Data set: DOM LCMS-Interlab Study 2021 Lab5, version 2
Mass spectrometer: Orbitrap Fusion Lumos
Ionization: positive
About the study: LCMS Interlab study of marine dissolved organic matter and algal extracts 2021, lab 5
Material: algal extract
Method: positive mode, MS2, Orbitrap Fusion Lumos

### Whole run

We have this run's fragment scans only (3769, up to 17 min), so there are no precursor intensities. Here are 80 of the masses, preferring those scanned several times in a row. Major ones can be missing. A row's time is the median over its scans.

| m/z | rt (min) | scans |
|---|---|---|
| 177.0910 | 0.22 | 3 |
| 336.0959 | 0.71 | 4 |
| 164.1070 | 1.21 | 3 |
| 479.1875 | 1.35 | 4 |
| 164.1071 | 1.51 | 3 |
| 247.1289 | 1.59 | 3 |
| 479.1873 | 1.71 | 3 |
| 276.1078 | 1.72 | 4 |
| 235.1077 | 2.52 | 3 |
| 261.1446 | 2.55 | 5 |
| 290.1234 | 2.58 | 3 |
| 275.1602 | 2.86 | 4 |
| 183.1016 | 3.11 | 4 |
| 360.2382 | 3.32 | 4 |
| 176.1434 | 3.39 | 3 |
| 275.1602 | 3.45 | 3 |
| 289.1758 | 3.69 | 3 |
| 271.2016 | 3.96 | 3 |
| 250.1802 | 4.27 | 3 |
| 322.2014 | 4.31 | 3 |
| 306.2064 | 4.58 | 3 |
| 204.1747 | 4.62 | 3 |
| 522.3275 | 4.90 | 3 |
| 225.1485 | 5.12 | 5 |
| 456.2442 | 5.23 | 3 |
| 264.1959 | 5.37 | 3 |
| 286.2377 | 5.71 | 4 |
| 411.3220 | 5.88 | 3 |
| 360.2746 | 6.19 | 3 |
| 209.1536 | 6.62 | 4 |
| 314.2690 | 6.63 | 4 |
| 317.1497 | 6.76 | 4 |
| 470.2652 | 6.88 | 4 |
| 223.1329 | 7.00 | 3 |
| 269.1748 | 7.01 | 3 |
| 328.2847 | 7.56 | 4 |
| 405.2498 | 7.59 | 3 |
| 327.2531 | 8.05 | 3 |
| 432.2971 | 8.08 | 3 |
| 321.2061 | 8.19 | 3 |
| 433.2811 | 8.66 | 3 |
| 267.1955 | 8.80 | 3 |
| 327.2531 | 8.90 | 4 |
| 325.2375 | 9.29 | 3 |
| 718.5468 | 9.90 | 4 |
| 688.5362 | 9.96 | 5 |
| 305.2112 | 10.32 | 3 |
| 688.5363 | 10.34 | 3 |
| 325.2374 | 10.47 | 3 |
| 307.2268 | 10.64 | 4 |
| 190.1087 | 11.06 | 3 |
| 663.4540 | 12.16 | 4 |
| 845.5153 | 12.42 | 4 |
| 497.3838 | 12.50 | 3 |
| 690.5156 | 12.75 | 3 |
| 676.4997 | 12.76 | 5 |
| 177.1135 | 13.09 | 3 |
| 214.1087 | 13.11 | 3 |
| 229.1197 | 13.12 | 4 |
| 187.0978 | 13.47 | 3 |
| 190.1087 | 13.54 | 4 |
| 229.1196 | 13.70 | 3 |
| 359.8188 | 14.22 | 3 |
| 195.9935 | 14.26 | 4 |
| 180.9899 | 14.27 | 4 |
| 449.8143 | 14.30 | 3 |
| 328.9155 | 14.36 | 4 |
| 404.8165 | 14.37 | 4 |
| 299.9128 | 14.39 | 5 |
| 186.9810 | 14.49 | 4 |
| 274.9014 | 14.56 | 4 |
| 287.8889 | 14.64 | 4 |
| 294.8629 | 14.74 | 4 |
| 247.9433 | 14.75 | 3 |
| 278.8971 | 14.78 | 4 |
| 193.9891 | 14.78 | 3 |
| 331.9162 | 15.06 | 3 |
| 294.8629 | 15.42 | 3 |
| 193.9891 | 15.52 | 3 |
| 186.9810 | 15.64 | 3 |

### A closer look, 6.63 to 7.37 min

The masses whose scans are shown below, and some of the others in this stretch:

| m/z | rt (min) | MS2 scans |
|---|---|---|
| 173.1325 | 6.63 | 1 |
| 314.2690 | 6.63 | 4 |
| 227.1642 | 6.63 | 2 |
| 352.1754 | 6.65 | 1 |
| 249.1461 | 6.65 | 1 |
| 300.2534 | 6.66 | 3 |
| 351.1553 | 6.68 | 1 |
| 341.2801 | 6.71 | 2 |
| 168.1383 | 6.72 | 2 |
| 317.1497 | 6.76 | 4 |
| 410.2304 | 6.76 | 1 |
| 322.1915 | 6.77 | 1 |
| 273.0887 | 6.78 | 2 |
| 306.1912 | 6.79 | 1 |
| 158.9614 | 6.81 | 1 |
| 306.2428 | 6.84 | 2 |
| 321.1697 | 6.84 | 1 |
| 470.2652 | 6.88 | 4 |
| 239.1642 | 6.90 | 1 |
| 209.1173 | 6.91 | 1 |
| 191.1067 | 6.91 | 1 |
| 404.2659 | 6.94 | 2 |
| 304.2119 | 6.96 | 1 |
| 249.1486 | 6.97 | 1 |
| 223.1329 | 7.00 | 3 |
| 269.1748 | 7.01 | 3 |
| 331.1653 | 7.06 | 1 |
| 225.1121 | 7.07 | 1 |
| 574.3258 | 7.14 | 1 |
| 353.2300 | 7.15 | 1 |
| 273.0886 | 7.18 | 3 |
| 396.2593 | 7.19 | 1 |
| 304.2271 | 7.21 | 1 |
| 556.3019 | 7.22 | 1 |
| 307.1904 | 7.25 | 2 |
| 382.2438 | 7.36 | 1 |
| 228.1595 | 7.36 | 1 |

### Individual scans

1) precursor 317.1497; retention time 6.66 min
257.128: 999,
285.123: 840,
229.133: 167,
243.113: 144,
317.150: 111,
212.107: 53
Ion formula C17H21N2O4+; adduct and structure open.
Peak assignments:
- 212.107 C14H14NO+
- 229.133 C14H17N2O+ loss of C3H4O3
- 243.113 C14H15N2O2+ loss of C3H6O2
- 257.128 C15H17N2O2+ loss of C2H4O2
- 285.123 C16H17N2O3+ loss of CH4O
- 317.150 C17H21N2O4+ (precursor)

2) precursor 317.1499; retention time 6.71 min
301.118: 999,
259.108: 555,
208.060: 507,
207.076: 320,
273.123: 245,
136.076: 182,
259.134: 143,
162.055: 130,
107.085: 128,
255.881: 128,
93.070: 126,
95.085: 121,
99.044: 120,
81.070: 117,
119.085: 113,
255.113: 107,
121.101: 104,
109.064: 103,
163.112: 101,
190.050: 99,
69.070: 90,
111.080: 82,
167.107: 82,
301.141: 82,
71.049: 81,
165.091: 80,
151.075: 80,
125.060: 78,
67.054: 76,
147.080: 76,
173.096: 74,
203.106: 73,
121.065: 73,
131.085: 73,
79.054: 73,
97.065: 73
Likely formula C17H20N2O4 ([M+H]+, ion C17H21N2O4+). This scan alone may not settle the call.
Peak assignments:
- 67.054 C5H7+
- 69.070 C5H9+
- 71.049 C4H7O+
- 79.054 C6H7+
- 81.070 C6H9+
- 93.070 C7H9+
- 95.085 C7H11+
- 97.065 C6H9O+
- 99.044 C5H7O2+
- 107.085 C8H11+
- 109.064 C7H9O+
- 111.080 C7H11O+
- 119.085 C9H11+
- 121.065 C8H9O+
- 121.101 C9H13+
- 125.060 C7H9O2+
- 131.085 C10H11+
- 136.076 C8H10NO+
- 147.080 C10H11O+
- 151.075 C9H11O2+
- 162.055 C9H8NO2+
- 163.112 C11H15O+
- 165.091 C10H13O2+
- 167.107 C10H15O2+
- 173.096 C12H13O+
- 190.050 C10H8NO3+
- 203.106 C13H15O2+
- 207.076 C10H11N2O3+
- 208.060 C10H10NO4+
- 255.113 C15H15N2O2+ loss of C2H6O2
- 259.108 C14H15N2O3+ loss of C3H6O
- 273.123 C15H17N2O3+ loss of C2H4O
- 301.118 C16H17N2O4+ loss of CH4

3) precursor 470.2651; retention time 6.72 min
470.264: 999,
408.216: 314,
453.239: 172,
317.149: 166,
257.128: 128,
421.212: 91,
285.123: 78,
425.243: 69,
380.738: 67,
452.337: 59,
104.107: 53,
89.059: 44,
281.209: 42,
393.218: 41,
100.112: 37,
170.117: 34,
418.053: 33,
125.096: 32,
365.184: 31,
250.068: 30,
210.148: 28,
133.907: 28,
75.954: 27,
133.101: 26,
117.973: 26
Ion formula C26H36N3O5+; adduct and structure open.
Peak assignments:
- 100.112 C6H14N+
- 104.107 C5H14NO+
- 125.096 C8H13O+
- 133.101 C10H13+
- 170.117 C9H16NO2+
- 210.148 C12H20NO2+
- 257.128 C15H17N2O2+
- 281.209 C15H27N3O2+•
- 285.123 C16H17N2O3+
- 317.149 C17H21N2O4+
- 365.184 C22H25N2O3+
- 408.216 C25H30NO4+ loss of CH6N2O
- 425.243 C25H33N2O4+ loss of CH3NO
- 470.264 C26H36N3O5+ (precursor)

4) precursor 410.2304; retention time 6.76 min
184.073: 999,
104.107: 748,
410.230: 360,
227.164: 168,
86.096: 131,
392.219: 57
Fragments are those of a lysophosphatidylcholine. Mass fits LPC 10:1, C18H36NO7P, as [M+H]+.
Peak assignments:
- 86.096 C5H12N+
- 104.107 C5H14NO+
- 184.073 C5H15NO4P+
- 227.164 C13H23O3+
- 392.219 C18H35NO6P+ loss of H2O
- 410.230 C18H37NO7P+ (precursor)

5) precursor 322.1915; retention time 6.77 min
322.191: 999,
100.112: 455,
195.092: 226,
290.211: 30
Tentative composition C20H24N3O+.
Peak assignments:
- 100.112 C6H14N+
- 195.092 C13H11N2+
- 322.191 C20H24N3O+ (precursor)

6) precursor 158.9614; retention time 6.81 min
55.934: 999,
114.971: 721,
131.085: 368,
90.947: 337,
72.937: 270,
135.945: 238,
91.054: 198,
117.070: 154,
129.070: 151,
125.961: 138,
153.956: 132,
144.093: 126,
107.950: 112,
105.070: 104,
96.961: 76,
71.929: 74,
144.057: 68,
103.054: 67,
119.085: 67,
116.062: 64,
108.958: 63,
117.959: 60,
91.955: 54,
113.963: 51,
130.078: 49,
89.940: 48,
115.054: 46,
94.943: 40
Likely salt cluster ion.

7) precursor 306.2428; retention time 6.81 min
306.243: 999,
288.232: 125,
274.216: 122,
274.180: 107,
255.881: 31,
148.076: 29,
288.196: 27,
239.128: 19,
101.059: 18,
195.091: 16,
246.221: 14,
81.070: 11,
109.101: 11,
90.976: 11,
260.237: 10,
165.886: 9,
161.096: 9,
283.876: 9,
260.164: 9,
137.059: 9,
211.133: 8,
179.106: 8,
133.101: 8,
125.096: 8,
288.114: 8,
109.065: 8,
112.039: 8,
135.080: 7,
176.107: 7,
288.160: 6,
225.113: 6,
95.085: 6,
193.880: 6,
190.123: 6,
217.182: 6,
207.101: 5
Ion formula C19H32NO2+; adduct and structure open.
Peak assignments:
- 81.070 C6H9+
- 95.085 C7H11+
- 101.059 C5H9O2+
- 109.065 C7H9O+
- 109.101 C8H13+
- 112.039 C5H6NO2+
- 125.096 C8H13O+
- 133.101 C10H13+
- 135.080 C9H11O+
- 137.059 C8H9O2+
- 148.076 C9H10NO+
- 161.096 C11H13O+
- 176.107 C11H14NO+
- 179.106 C11H15O2+
- 190.123 C12H16NO+
- 246.221 C17H28N+ loss of C2H4O2
- 260.237 C18H30N+ loss of CH2O2
- 274.216 C18H28NO+ loss of CH4O
- 288.232 C19H30NO+ loss of H2O
- 306.243 C19H32NO2+ (precursor)

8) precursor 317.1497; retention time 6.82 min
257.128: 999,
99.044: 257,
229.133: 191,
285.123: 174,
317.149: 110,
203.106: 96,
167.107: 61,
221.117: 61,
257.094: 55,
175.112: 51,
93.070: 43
Likely formula C17H20N2O4 ([M+H]+, ion C17H21N2O4+).
Peak assignments:
- 93.070 C7H9+
- 99.044 C5H7O2+
- 167.107 C10H15O2+
- 175.112 C12H15O+
- 203.106 C13H15O2+
- 221.117 C13H17O3+ loss of C4H4N2O
- 229.133 C14H17N2O+ loss of C3H4O3
- 257.128 C15H17N2O2+ loss of C2H4O2
- 285.123 C16H17N2O3+ loss of CH4O
- 317.149 C17H21N2O4+ (precursor)

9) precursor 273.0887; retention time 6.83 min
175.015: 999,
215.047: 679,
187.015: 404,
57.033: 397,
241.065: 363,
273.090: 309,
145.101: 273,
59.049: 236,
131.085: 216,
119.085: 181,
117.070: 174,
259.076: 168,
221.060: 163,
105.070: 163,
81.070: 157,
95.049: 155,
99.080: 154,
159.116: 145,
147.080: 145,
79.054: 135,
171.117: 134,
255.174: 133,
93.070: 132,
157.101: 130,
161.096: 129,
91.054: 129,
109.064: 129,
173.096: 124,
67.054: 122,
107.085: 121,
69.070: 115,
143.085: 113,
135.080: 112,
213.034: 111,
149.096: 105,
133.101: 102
Tentative composition C14H18KO3+. This ion alone may not settle the call.
Peak assignments:
- 57.033 C3H5O+
- 59.049 C3H7O+
- 67.054 C5H7+
- 69.070 C5H9+
- 79.054 C6H7+
- 81.070 C6H9+
- 91.054 C7H7+
- 93.070 C7H9+
- 95.049 C6H7O+
- 99.080 C6H11O+
- 105.070 C8H9+
- 107.085 C8H11+
- 109.064 C7H9O+
- 117.070 C9H9+
- 119.085 C9H11+
- 131.085 C10H11+
- 133.101 C10H13+
- 135.080 C9H11O+
- 143.085 C11H11+
- 145.101 C11H13+
- 147.080 C10H11O+
- 149.096 C10H13O+
- 157.101 C12H13+
- 159.116 C12H15+
- 161.096 C11H13O+
- 171.117 C13H15+
- 173.096 C12H13O+ loss of C2H5KO2
- 175.015 C8H8KO2+ loss of C6H10O
- 187.015 C9H8KO2+ loss of C5H10O
- 215.047 C11H12KO2+ loss of C3H6O
- 273.090 C14H18KO3+ (precursor)

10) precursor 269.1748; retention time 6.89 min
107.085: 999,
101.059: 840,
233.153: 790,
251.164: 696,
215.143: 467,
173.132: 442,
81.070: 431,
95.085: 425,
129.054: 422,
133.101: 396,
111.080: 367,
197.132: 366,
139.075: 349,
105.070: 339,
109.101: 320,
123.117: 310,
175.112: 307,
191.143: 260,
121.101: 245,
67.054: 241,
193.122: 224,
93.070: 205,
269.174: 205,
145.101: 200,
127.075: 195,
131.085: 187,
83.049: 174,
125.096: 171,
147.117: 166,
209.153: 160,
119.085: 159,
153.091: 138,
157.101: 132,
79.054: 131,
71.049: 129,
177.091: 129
Ion formula C15H25O4+; adduct and structure open.
Peak assignments:
- 67.054 C5H7+
- 71.049 C4H7O+
- 79.054 C6H7+
- 81.070 C6H9+
- 83.049 C5H7O+
- 93.070 C7H9+
- 95.085 C7H11+
- 101.059 C5H9O2+
- 105.070 C8H9+
- 107.085 C8H11+
- 109.101 C8H13+
- 111.080 C7H11O+
- 119.085 C9H11+
- 121.101 C9H13+
- 123.117 C9H15+
- 125.096 C8H13O+
- 127.075 C7H11O2+
- 129.054 C6H9O3+
- 131.085 C10H11+
- 133.101 C10H13+
- 139.075 C8H11O2+
- 145.101 C11H13+
- 147.117 C11H15+
- 153.091 C9H13O2+
- 157.101 C12H13+
- 173.132 C13H17+
- 175.112 C12H15O+
- 191.143 C13H19O+ loss of C2H6O3
- 193.122 C12H17O2+ loss of C3H8O2
- 197.132 C15H17+
- 209.153 C13H21O2+ loss of C2H4O2
- 215.143 C15H19O+ loss of 3 H2O
- 233.153 C15H21O2+ loss of 2 H2O
- 251.164 C15H23O3+ loss of H2O
- 269.174 C15H25O4+ (precursor)

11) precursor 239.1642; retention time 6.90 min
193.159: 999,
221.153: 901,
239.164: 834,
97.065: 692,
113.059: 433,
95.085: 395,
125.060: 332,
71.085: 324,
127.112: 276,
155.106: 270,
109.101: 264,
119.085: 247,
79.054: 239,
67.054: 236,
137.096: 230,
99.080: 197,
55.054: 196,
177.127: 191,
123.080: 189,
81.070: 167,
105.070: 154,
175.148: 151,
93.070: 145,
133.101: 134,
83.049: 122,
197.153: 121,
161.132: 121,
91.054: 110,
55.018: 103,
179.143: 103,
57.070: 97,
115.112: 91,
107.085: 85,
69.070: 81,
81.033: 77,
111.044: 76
Ion formula C14H23O3+; adduct and structure open.
Peak assignments:
- 55.018 C3H3O+
- 55.054 C4H7+
- 57.070 C4H9+
- 67.054 C5H7+
- 69.070 C5H9+
- 71.085 C5H11+
- 79.054 C6H7+
- 81.033 C5H5O+
- 81.070 C6H9+
- 83.049 C5H7O+
- 91.054 C7H7+
- 93.070 C7H9+
- 95.085 C7H11+
- 97.065 C6H9O+
- 99.080 C6H11O+
- 105.070 C8H9+
- 107.085 C8H11+
- 109.101 C8H13+
- 111.044 C6H7O2+
- 113.059 C6H9O2+
- 115.112 C7H15O+
- 119.085 C9H11+
- 123.080 C8H11O+
- 125.060 C7H9O2+
- 127.112 C8H15O+
- 133.101 C10H13+
- 137.096 C9H13O+
- 155.106 C9H15O2+ loss of C5H8O
- 161.132 C12H17+ loss of C2H6O3
- 175.148 C13H19+ loss of CH2O2 + H2O
- 177.127 C12H17O+ loss of C2H6O2
- 179.143 C12H19O+ loss of C2H4O2
- 193.159 C13H21O+ loss of CH2O2
- 197.153 C12H21O2+ loss of C2H2O
- 221.153 C14H21O2+ loss of H2O
- 239.164 C14H23O3+ (precursor)

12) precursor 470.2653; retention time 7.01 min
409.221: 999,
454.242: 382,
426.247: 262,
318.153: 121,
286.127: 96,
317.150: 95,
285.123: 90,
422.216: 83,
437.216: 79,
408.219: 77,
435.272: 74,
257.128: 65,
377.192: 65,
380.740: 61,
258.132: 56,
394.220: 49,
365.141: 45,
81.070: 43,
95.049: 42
Ion formula C26H36N3O5+; adduct and structure open. This scan alone may not settle the call. Some main peaks are unassigned, so the spectrum may be mixed.

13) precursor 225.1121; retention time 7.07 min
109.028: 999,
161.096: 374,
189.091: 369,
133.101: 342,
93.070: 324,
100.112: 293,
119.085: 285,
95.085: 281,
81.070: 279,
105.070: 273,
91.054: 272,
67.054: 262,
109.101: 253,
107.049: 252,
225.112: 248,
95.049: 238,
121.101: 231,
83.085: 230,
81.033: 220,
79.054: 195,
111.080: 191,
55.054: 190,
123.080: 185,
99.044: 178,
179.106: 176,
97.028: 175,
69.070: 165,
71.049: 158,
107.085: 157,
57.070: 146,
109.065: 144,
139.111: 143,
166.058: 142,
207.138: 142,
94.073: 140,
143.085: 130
Likely formula C12H16O4 ([M+H]+, ion C12H17O4+).
Peak assignments:
- 55.054 C4H7+
- 57.070 C4H9+
- 67.054 C5H7+
- 69.070 C5H9+
- 71.049 C4H7O+
- 79.054 C6H7+
- 81.033 C5H5O+
- 81.070 C6H9+
- 83.085 C6H11+
- 91.054 C7H7+
- 93.070 C7H9+
- 95.049 C6H7O+
- 95.085 C7H11+
- 97.028 C5H5O2+
- 99.044 C5H7O2+
- 105.070 C8H9+
- 107.049 C7H7O+
- 107.085 C8H11+
- 109.028 C6H5O2+
- 109.065 C7H9O+
- 109.101 C8H13+
- 111.080 C7H11O+
- 119.085 C9H11+
- 121.101 C9H13+
- 123.080 C8H11O+
- 133.101 C10H13+ loss of C2H4O4
- 139.111 C9H15O+ loss of C3H2O3
- 143.085 C11H11+
- 161.096 C11H13O+ loss of CH2O2 + H2O
- 179.106 C11H15O2+ loss of CH2O2
- 189.091 C12H13O2+ loss of 2 H2O
- 225.112 C12H17O4+ (precursor)

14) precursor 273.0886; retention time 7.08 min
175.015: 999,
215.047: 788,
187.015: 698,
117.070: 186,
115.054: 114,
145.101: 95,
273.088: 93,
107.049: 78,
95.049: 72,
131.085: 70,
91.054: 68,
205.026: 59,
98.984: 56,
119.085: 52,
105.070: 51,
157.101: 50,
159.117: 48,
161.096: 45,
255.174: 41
Tentative composition C12H18O5P+.
Peak assignments:
- 91.054 C7H7+
- 95.049 C6H7O+
- 98.984 H4O4P+
- 105.070 C8H9+
- 107.049 C7H7O+
- 115.054 C9H7+
- 117.070 C9H9+
- 119.085 C9H11+
- 131.085 C10H11+
- 145.101 C11H13+
- 161.096 C11H13O+
- 175.015 C6H8O4P+ loss of C6H10O
- 187.015 C7H8O4P+ loss of C5H10O
- 205.026 C7H10O5P+ loss of C5H8
- 215.047 C9H12O4P+ loss of C3H6O
- 273.088 C12H18O5P+ (precursor)

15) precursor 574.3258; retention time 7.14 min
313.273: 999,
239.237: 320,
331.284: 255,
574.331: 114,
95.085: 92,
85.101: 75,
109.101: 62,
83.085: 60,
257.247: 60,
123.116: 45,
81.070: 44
A weak lead: SQMG 16:0, C25H48O11S, [M+NH4]+.
Peak assignments:
- 81.070 C6H9+
- 83.085 C6H11+
- 85.101 C6H13+
- 95.085 C7H11+
- 109.101 C8H13+
- 123.116 C9H15+
- 239.237 C16H31O+
- 257.247 C16H33O2+
- 313.273 C19H37O3+
- 331.284 C19H39O4+
- 574.331 C25H52NO11S+ (precursor)

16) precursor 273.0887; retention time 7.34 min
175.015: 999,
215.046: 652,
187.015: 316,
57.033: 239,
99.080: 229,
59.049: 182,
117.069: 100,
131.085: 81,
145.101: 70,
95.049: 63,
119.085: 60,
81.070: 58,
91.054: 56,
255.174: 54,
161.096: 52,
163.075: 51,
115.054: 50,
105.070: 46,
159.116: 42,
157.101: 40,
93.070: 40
Fragments with one fitting formula: 145.101 C11H13+, 131.085 C10H11+, 119.085 C9H11+, 117.069 C9H9+, 115.054 C9H7+, 99.080 C6H11O+, 95.049 C6H7O+, 91.054 C7H7+, 81.070 C6H9+, 59.049 C3H7O+, 57.033 C3H5O+. Ranked ion formulas (unconfirmed): C12H18O5P+, score 0.47; C13H18ClO4+, score 0.12. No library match.

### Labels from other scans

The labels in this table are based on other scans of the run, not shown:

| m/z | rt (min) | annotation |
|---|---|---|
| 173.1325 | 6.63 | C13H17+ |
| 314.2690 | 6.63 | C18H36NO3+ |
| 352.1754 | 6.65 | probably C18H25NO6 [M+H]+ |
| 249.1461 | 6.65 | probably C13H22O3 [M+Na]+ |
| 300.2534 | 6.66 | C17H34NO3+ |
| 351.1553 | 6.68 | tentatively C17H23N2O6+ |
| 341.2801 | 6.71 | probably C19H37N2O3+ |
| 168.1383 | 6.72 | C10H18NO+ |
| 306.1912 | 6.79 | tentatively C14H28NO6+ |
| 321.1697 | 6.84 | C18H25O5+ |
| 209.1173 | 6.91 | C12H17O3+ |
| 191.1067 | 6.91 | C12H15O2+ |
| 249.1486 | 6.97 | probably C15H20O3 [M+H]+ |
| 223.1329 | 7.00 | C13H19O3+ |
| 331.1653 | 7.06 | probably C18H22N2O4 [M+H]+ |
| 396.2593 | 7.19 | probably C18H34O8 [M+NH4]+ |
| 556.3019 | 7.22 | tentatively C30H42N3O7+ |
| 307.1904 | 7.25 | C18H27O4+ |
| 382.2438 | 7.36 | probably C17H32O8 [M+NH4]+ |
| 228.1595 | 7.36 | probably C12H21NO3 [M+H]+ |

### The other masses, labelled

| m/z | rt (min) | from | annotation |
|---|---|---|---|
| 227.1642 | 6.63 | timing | probably [M+H]+ of the molecule that gives 249.1461 (C13H22O3) |
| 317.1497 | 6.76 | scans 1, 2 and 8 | probably C17H20N2O4 [M+H]+ |
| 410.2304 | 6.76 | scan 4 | LPC 10:1, C18H36NO7P [M+H]+ |
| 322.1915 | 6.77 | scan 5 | tentatively C20H24N3O+ |
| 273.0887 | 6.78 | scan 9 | tentatively C14H18KO3+ |
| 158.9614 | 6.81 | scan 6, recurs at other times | probably a salt cluster ion (perhaps background, or a peak's tail) |
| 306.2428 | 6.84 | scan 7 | C19H32NO2+ |
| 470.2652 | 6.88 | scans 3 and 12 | C26H36N3O5+ |
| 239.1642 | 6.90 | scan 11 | C14H23O3+ |
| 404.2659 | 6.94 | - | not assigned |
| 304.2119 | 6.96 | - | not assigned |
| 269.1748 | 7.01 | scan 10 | C15H25O4+ |
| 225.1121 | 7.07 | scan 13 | probably C12H16O4 [M+H]+ |
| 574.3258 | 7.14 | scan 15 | tentatively SQMG 16:0, C25H48O11S [M+NH4]+ |
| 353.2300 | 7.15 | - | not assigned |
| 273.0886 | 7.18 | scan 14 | tentatively C12H18O5P+ |
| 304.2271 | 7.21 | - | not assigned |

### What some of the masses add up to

- At 6.65 min, 2 masses probably come from one molecule, C13H22O3: 249.1461 [M+Na]+ and 227.1642 [M+H]+.